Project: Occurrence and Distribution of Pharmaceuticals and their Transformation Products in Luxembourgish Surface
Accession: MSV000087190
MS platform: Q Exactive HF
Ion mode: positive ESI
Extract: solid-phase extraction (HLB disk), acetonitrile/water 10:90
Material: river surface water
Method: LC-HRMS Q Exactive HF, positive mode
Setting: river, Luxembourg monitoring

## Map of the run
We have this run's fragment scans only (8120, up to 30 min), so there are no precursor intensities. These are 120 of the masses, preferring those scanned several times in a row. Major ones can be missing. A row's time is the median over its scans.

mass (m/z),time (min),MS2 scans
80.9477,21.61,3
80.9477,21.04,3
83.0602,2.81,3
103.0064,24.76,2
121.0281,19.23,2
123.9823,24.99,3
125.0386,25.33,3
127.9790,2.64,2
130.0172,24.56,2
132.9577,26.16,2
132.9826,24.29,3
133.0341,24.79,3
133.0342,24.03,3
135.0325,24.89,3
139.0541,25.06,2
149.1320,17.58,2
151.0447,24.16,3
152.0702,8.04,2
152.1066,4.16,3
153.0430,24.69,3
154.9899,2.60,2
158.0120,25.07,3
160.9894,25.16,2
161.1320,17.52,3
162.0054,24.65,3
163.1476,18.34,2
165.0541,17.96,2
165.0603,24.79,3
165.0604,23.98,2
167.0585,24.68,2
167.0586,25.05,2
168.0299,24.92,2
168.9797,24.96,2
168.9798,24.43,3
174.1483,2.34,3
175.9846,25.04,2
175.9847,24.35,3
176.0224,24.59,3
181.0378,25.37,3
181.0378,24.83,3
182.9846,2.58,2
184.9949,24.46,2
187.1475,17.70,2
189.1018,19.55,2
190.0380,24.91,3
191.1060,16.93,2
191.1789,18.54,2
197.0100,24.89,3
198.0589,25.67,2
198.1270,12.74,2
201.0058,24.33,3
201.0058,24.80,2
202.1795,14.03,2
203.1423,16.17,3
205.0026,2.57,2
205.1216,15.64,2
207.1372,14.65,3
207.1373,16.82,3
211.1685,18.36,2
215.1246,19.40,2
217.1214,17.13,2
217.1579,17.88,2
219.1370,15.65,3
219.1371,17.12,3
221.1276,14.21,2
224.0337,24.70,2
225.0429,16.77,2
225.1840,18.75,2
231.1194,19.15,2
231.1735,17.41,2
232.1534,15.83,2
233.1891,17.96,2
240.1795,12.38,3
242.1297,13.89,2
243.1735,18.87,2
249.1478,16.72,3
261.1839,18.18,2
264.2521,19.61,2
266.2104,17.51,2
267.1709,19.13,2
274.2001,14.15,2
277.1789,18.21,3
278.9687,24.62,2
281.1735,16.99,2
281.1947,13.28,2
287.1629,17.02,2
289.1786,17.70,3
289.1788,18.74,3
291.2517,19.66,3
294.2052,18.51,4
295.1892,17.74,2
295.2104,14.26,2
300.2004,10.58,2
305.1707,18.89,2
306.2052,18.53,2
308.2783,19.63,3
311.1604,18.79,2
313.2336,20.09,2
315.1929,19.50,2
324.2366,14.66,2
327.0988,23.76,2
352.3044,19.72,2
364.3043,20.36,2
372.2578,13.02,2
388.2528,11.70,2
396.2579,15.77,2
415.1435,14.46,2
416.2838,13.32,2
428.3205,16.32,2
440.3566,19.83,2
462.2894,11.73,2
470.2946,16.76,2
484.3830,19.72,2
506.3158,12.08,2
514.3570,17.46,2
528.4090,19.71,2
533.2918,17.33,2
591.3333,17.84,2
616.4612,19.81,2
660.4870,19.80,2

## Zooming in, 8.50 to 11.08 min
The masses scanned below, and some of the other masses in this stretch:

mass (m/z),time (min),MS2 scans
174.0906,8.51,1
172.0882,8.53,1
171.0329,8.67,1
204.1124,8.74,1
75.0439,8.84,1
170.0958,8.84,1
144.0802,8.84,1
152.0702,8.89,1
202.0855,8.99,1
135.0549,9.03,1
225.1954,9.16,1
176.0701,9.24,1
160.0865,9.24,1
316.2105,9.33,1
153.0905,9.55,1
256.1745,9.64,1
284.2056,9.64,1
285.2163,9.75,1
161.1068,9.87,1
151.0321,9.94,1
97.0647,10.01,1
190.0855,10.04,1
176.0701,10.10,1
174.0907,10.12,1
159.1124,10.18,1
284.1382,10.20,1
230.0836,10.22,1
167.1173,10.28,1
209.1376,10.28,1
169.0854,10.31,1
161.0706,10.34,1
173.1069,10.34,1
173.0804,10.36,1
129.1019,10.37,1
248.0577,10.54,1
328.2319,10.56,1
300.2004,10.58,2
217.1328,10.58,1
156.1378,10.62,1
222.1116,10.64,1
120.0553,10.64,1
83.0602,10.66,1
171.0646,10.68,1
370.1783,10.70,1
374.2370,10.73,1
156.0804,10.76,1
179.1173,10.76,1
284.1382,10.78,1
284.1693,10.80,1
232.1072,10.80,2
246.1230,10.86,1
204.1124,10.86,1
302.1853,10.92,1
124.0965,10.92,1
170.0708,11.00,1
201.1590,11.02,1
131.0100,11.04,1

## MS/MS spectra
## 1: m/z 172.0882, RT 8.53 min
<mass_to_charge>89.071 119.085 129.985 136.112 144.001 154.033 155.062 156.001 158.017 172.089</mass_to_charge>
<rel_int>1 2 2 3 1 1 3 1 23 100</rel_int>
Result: Precursor loses NH3 to 155.062, HCl to 136.112. Fragments with one fitting formula: 136.112 C9H14N+, 119.085 C9H11+. No formula scored well. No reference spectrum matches.

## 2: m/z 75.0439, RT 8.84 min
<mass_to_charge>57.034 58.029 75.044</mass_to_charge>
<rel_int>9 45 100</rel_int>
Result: C3H7O2+; most likely C3H6O2 as [M+H]+. No structure assigned.

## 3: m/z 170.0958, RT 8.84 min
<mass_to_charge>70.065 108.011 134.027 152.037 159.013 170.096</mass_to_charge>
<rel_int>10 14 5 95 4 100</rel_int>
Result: Likely calcium adduct ion: CaC6H16N3+. Estimated probability 0.72.

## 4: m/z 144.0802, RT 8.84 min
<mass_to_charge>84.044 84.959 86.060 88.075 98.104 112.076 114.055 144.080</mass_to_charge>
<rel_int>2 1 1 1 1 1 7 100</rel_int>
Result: No formula scored well. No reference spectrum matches.

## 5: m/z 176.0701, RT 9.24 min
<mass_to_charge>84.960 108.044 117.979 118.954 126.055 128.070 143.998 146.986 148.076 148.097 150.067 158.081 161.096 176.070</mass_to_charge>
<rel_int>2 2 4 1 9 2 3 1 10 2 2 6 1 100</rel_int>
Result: Ion formula C10H10NO2+; adduct and structure open.

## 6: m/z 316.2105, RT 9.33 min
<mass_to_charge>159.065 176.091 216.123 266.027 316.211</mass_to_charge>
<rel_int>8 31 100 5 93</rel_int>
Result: Tentatively COC(=O)CCC(=O)OCCN1C(C)(C)CC(O)CC1(C)C (C16H29NO5, [M+H]+). Estimated probability 0.64.
Candidates for C16H29NO5 [M+H]+, with the chance of each: COC(=O)CCC(=O)OCCN1C(C)(C)CC(O)CC1(C)C: 0.64; C=C(CC(=O)OC)OOCCN1C(C)(C)CC(O)CC1(C)C: 0.06; COC(=O)CCC(=O)OCCN1C(C)(C)CCC(O)C1(C)C: 0.03; other: 0.27
Assigned peaks: 159.065 C7H11O4+; 176.091 C7H14NO4+; 216.123 C10H18NO4+; 316.211 precursor

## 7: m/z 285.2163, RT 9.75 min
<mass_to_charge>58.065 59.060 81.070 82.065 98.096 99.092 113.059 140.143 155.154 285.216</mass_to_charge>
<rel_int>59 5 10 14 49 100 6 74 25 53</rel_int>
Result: Tentative composition C15H29N2O3+. Estimated probability 0.65.
Assigned peaks: 58.065 C3H8N+; 59.060 C2H7N2+; 81.070 C6H9+; 82.065 C5H8N+; 98.096 C6H12N+; 99.092 C5H11N2+; 113.059 C6H9O2+; 140.143 C9H18N+; 155.154 C9H19N2+; 285.216 precursor

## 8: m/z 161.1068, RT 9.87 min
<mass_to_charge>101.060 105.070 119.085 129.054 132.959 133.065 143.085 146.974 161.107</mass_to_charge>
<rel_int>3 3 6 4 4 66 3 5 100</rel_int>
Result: Tentative composition C10H13N2+. This scan alone may not settle the call.

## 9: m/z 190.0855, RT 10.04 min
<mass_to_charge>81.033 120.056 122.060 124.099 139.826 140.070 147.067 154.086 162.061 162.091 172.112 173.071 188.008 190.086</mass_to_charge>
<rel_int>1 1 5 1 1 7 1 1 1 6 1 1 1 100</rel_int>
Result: C11H12NO2+; most likely C11H11NO2 as [M+H]+. No structure assigned. Estimated probability 0.83.
Candidates for C11H11NO2 [M+H]+, with the chance of each: 4-(furan-2-ylmethylamino)phenol, Oc1ccc(NCc2ccco2)cc1: 0.09; 5-[3-(furan-3-yl)prop-2-enyl]-4-methyl-1,3-oxazole, Cc1ncoc1CC=Cc1ccoc1: 0.07; (3,3-dimethylindol-5-yl) formate, CC1(C)C=Nc2ccc(OC=O)cc21: 0.03; other: 0.81
Assigned peaks: 81.033 C5H5O+; 122.060 C7H8NO+ (loss of C4H4O); 140.070 C7H10NO2+ (loss of C4H2); 147.067 C9H9NO+•; 162.091 C10H12NO+ (loss of CO); 190.086 precursor

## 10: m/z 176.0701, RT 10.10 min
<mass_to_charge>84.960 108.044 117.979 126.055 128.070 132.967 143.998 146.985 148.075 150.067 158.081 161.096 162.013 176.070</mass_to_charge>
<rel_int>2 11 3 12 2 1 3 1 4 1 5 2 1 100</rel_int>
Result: Ion formula C10H10NO2+; adduct and structure open. Estimated probability 0.97.
Assigned peaks: 108.044 C6H6NO+ (loss of C4H4O); 126.055 C6H8NO2+ (loss of C4H2); 148.075 C9H10NO+ (loss of CO); 176.070 precursor

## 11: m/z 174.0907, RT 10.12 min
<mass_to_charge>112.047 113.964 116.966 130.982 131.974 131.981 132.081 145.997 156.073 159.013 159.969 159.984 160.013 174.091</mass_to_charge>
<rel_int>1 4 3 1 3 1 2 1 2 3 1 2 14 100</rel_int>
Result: Precursor loses C2H2O to 132.081. Fragments with one fitting formula: 132.081 C9H10N+. No formula scored well. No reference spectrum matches.

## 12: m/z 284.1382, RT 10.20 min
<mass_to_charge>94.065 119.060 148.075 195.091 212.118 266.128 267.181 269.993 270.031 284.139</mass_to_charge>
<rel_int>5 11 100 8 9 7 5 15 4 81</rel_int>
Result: Ion formula C16H18N3O2+; adduct and structure open. Estimated probability 0.99.
Assigned peaks: 94.065 C6H8N+; 119.060 C7H7N2+; 148.075 C9H10NO+; 195.091 C13H11N2+ (loss of C3H7NO2); 212.118 C13H14N3+ (loss of C3H4O2); 266.128 C16H16N3O+ (loss of H2O); 284.139 precursor

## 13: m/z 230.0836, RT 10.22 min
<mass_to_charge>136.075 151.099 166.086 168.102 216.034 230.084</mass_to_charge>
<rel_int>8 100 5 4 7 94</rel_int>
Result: Tentatively 4-methoxy-3,5-dimethyl-2-(methylsulfonylmethyl)pyridine, COc1c(C)cnc(CS(C)(=O)=O)c1C (C10H15NO3S, [M+H]+). Estimated probability 0.66.
Candidates for C10H15NO3S [M+H]+, with the chance of each: 4-methoxy-3,5-dimethyl-2-(methylsulfonylmethyl)pyridine, COc1c(C)cnc(CS(C)(=O)=O)c1C: 0.66; other: 0.34
Assigned peaks: 136.075 C8H10NO+ (loss of C2H6O2S); 151.099 C9H13NO+•; 166.086 C9H12NO2+ (loss of CH4OS); 168.102 C9H14NO2+ (loss of CH2OS); 230.084 precursor

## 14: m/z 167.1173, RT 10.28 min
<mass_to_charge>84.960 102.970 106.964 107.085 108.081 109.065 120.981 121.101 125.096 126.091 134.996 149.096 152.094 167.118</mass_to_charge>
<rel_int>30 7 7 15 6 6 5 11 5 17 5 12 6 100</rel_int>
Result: Tentative composition C9H15N2O+.

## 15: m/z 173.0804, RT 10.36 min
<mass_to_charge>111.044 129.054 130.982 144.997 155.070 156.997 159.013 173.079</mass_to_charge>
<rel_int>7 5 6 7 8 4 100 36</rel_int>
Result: Ion formula C8H13O4+; adduct and structure open. May be an in-source fragment. Some main peaks are unassigned, so the spectrum may be mixed.

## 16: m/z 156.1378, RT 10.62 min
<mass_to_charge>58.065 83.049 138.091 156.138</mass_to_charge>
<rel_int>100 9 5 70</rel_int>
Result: Tentatively Triacetonamine, CC1(C)CC(=O)CC(C)(C)N1 or a related isomer (C9H17NO, [M+H]+). Estimated probability 0.66. Likely class: Piperidines.
Candidates for C9H17NO [M+H]+, with the chance of each: Triacetonamine, CC1(C)CC(=O)CC(C)(C)N1: 0.44; other: 0.56
Assigned peaks: 58.065 C3H8N+ (loss of C6H10O); 83.049 C5H7O+ (loss of C4H11N); 156.138 precursor

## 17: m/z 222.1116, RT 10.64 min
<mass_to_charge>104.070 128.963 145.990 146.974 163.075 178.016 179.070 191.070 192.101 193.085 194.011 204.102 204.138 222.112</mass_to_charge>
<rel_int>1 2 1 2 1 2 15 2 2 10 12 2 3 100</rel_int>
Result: Tentatively hydrocotarnine, COc1c2c(cc3c1OCO3)CCN(C)C2 (C12H15NO3, [M+H]+). Estimated probability 0.53. Likely class: Tetrahydroisoquinolines.
Candidates for C12H15NO3 [M+H]+, with the chance of each: hydrocotarnine, COc1c2c(cc3c1OCO3)CCN(C)C2: 0.53; Anhalonine, COc1cc2c(c3c1OCO3)C(C)NCC2: 0.03; other: 0.44
Assigned peaks: 104.070 C4H10NO2+; 163.075 C10H11O2+ (loss of C2H5NO); 179.070 C10H11O3+ (loss of C2H5N); 191.070 C11H11O3+ (loss of CH5N); 192.101 C11H14NO2+ (loss of CH2O); 193.085 C11H13O3+ (loss of CH3N); 204.102 C12H14NO2+ (loss of H2O); 222.112 precursor

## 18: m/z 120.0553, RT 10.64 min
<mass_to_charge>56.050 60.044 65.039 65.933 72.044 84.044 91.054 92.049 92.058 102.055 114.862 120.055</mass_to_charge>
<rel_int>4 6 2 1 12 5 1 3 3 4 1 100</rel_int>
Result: Ion formula C6H6N3+; adduct and structure open.

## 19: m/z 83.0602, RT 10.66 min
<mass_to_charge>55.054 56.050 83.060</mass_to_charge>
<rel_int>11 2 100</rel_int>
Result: Ion formula C4H7N2+; adduct and structure open. May be an in-source fragment.

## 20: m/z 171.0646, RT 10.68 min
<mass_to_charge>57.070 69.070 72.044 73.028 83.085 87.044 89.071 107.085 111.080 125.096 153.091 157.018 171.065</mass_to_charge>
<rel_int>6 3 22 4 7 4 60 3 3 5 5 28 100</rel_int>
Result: Tentative composition C8H11O4+. This ion alone may not settle the call.

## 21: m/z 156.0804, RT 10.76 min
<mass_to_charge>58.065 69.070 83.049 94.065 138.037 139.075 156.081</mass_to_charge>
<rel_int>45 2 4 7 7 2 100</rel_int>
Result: Ion formula C11H10N+; adduct and structure open.

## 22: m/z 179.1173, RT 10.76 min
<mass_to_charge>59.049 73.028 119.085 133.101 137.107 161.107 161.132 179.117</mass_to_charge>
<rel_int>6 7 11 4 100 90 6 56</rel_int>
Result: Ion formula C10H15N2O+; adduct and structure open. Estimated probability 1.00. Likely class: Benzene and substituted derivatives.
Assigned peaks: 59.049 C3H7O+; 119.085 C9H11+ (loss of CH4N2O); 137.107 C8H13N2+ (loss of C2H2O); 161.107 C10H13N2+ (loss of H2O); 179.117 precursor

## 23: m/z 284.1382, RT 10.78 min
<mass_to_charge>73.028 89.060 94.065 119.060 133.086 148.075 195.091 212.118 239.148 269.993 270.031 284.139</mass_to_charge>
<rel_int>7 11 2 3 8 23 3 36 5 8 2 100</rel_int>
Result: Ion formula C16H18N3O2+; adduct and structure open. Estimated probability 0.99.
Assigned peaks: 73.028 C3H5O2+; 94.065 C6H8N+; 119.060 C7H7N2+; 148.075 C9H10NO+; 195.091 C13H11N2+ (loss of C3H7NO2); 212.118 C13H14N3+ (loss of C3H4O2); 284.139 precursor

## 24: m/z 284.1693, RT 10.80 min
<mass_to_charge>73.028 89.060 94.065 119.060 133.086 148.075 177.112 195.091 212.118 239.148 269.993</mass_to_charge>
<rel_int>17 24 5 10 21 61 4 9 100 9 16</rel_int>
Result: Ion formula C11H26NO7+; adduct and structure open. This scan alone may not settle the call.

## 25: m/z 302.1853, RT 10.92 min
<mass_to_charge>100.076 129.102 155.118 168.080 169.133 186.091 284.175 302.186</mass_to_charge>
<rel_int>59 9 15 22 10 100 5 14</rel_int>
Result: C17H24N3O2+; most likely C17H23N3O2 as [M+H]+. No structure assigned. Estimated probability 0.83.
Assigned peaks: 100.076 C5H10NO+; 129.102 C6H13N2O+; 155.118 C8H15N2O+; 168.080 C12H10N+; 169.133 C9H17N2O+; 186.091 C12H12NO+; 284.175 C17H22N3O+ (loss of H2O); 302.186 precursor

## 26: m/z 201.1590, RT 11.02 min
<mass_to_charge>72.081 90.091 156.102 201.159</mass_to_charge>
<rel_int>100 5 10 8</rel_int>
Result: Ion formula C10H21N2O2+; adduct and structure open. Estimated probability 0.99.
Assigned peaks: 72.081 C4H10N+; 90.091 C4H12NO+; 156.102 C8H14NO2+ (loss of C2H7N); 201.159 precursor

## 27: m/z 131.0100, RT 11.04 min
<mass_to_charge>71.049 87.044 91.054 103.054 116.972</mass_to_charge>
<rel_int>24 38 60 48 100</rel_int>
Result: No formula scored well. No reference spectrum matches.

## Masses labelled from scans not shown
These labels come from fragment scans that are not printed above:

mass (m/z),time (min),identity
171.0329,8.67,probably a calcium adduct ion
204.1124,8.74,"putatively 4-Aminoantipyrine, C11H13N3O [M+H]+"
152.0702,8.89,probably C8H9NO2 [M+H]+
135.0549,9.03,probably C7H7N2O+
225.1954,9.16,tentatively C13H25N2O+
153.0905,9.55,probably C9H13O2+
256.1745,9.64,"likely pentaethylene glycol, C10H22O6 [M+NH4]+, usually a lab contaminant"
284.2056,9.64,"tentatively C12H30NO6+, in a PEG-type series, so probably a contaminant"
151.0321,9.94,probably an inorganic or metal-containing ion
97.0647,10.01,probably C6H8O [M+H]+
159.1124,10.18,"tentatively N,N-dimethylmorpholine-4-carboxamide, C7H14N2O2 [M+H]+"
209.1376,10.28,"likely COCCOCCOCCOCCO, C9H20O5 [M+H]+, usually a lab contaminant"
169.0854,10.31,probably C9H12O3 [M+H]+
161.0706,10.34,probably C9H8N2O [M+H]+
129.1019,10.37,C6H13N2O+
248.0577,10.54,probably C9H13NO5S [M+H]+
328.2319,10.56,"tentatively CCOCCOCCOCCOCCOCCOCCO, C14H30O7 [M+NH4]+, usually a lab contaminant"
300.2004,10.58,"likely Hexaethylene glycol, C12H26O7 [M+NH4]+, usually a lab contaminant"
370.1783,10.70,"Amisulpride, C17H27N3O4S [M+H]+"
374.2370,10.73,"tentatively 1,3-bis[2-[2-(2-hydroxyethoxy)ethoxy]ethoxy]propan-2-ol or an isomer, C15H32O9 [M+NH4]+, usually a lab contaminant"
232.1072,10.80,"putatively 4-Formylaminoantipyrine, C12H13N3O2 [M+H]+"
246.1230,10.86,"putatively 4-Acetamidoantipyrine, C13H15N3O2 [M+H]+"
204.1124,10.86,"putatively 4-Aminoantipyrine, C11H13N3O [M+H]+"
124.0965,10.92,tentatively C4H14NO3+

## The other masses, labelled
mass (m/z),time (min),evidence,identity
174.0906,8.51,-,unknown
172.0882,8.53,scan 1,unknown
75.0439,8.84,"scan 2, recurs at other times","probably C3H6O2 [M+H]+ (perhaps background, or a peak's tail)"
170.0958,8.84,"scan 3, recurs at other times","probably a calcium adduct ion (perhaps background, or a peak's tail)"
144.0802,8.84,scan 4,unknown
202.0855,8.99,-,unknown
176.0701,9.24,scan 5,probably C10H10NO2+
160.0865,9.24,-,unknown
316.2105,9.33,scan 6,"tentatively COC(=O)CCC(=O)OCCN1C(C)(C)CC(O)CC1(C)C, C16H29NO5 [M+H]+, usually a lab contaminant"
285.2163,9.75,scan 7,tentatively C15H29N2O3+
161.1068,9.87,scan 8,tentatively C10H13N2+
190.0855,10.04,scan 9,probably C11H11NO2 [M+H]+
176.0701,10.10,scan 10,C10H10NO2+
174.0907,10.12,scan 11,unknown
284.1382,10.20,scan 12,C16H18N3O2+
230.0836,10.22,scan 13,"tentatively 4-methoxy-3,5-dimethyl-2-(methylsulfonylmethyl)pyridine, C10H15NO3S [M+H]+"
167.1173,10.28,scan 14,tentatively C9H15N2O+
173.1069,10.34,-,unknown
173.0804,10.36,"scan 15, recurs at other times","probably C8H13O4+ (the spectrum may be mixed) (perhaps background, or a peak's tail)"
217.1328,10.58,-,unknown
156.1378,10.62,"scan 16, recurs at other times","tentatively Triacetonamine or an isomer, C9H17NO [M+H]+, usually a lab contaminant (perhaps background, or a peak's tail)"
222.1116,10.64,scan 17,"tentatively hydrocotarnine, C12H15NO3 [M+H]+"
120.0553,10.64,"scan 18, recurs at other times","probably C6H6N3+ (perhaps background, or a peak's tail)"
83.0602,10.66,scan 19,probably C4H7N2+
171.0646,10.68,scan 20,tentatively C8H11O4+
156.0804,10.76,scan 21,probably C11H10N+
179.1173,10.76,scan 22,C10H15N2O+
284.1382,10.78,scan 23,C16H18N3O2+
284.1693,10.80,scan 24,"probably C11H26NO7+, in a PEG-type series, so probably a contaminant"
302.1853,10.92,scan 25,probably C17H23N3O2 [M+H]+
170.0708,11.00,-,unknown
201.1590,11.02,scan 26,C10H21N2O2+
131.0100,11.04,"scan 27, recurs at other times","unknown (perhaps background, or a peak's tail)"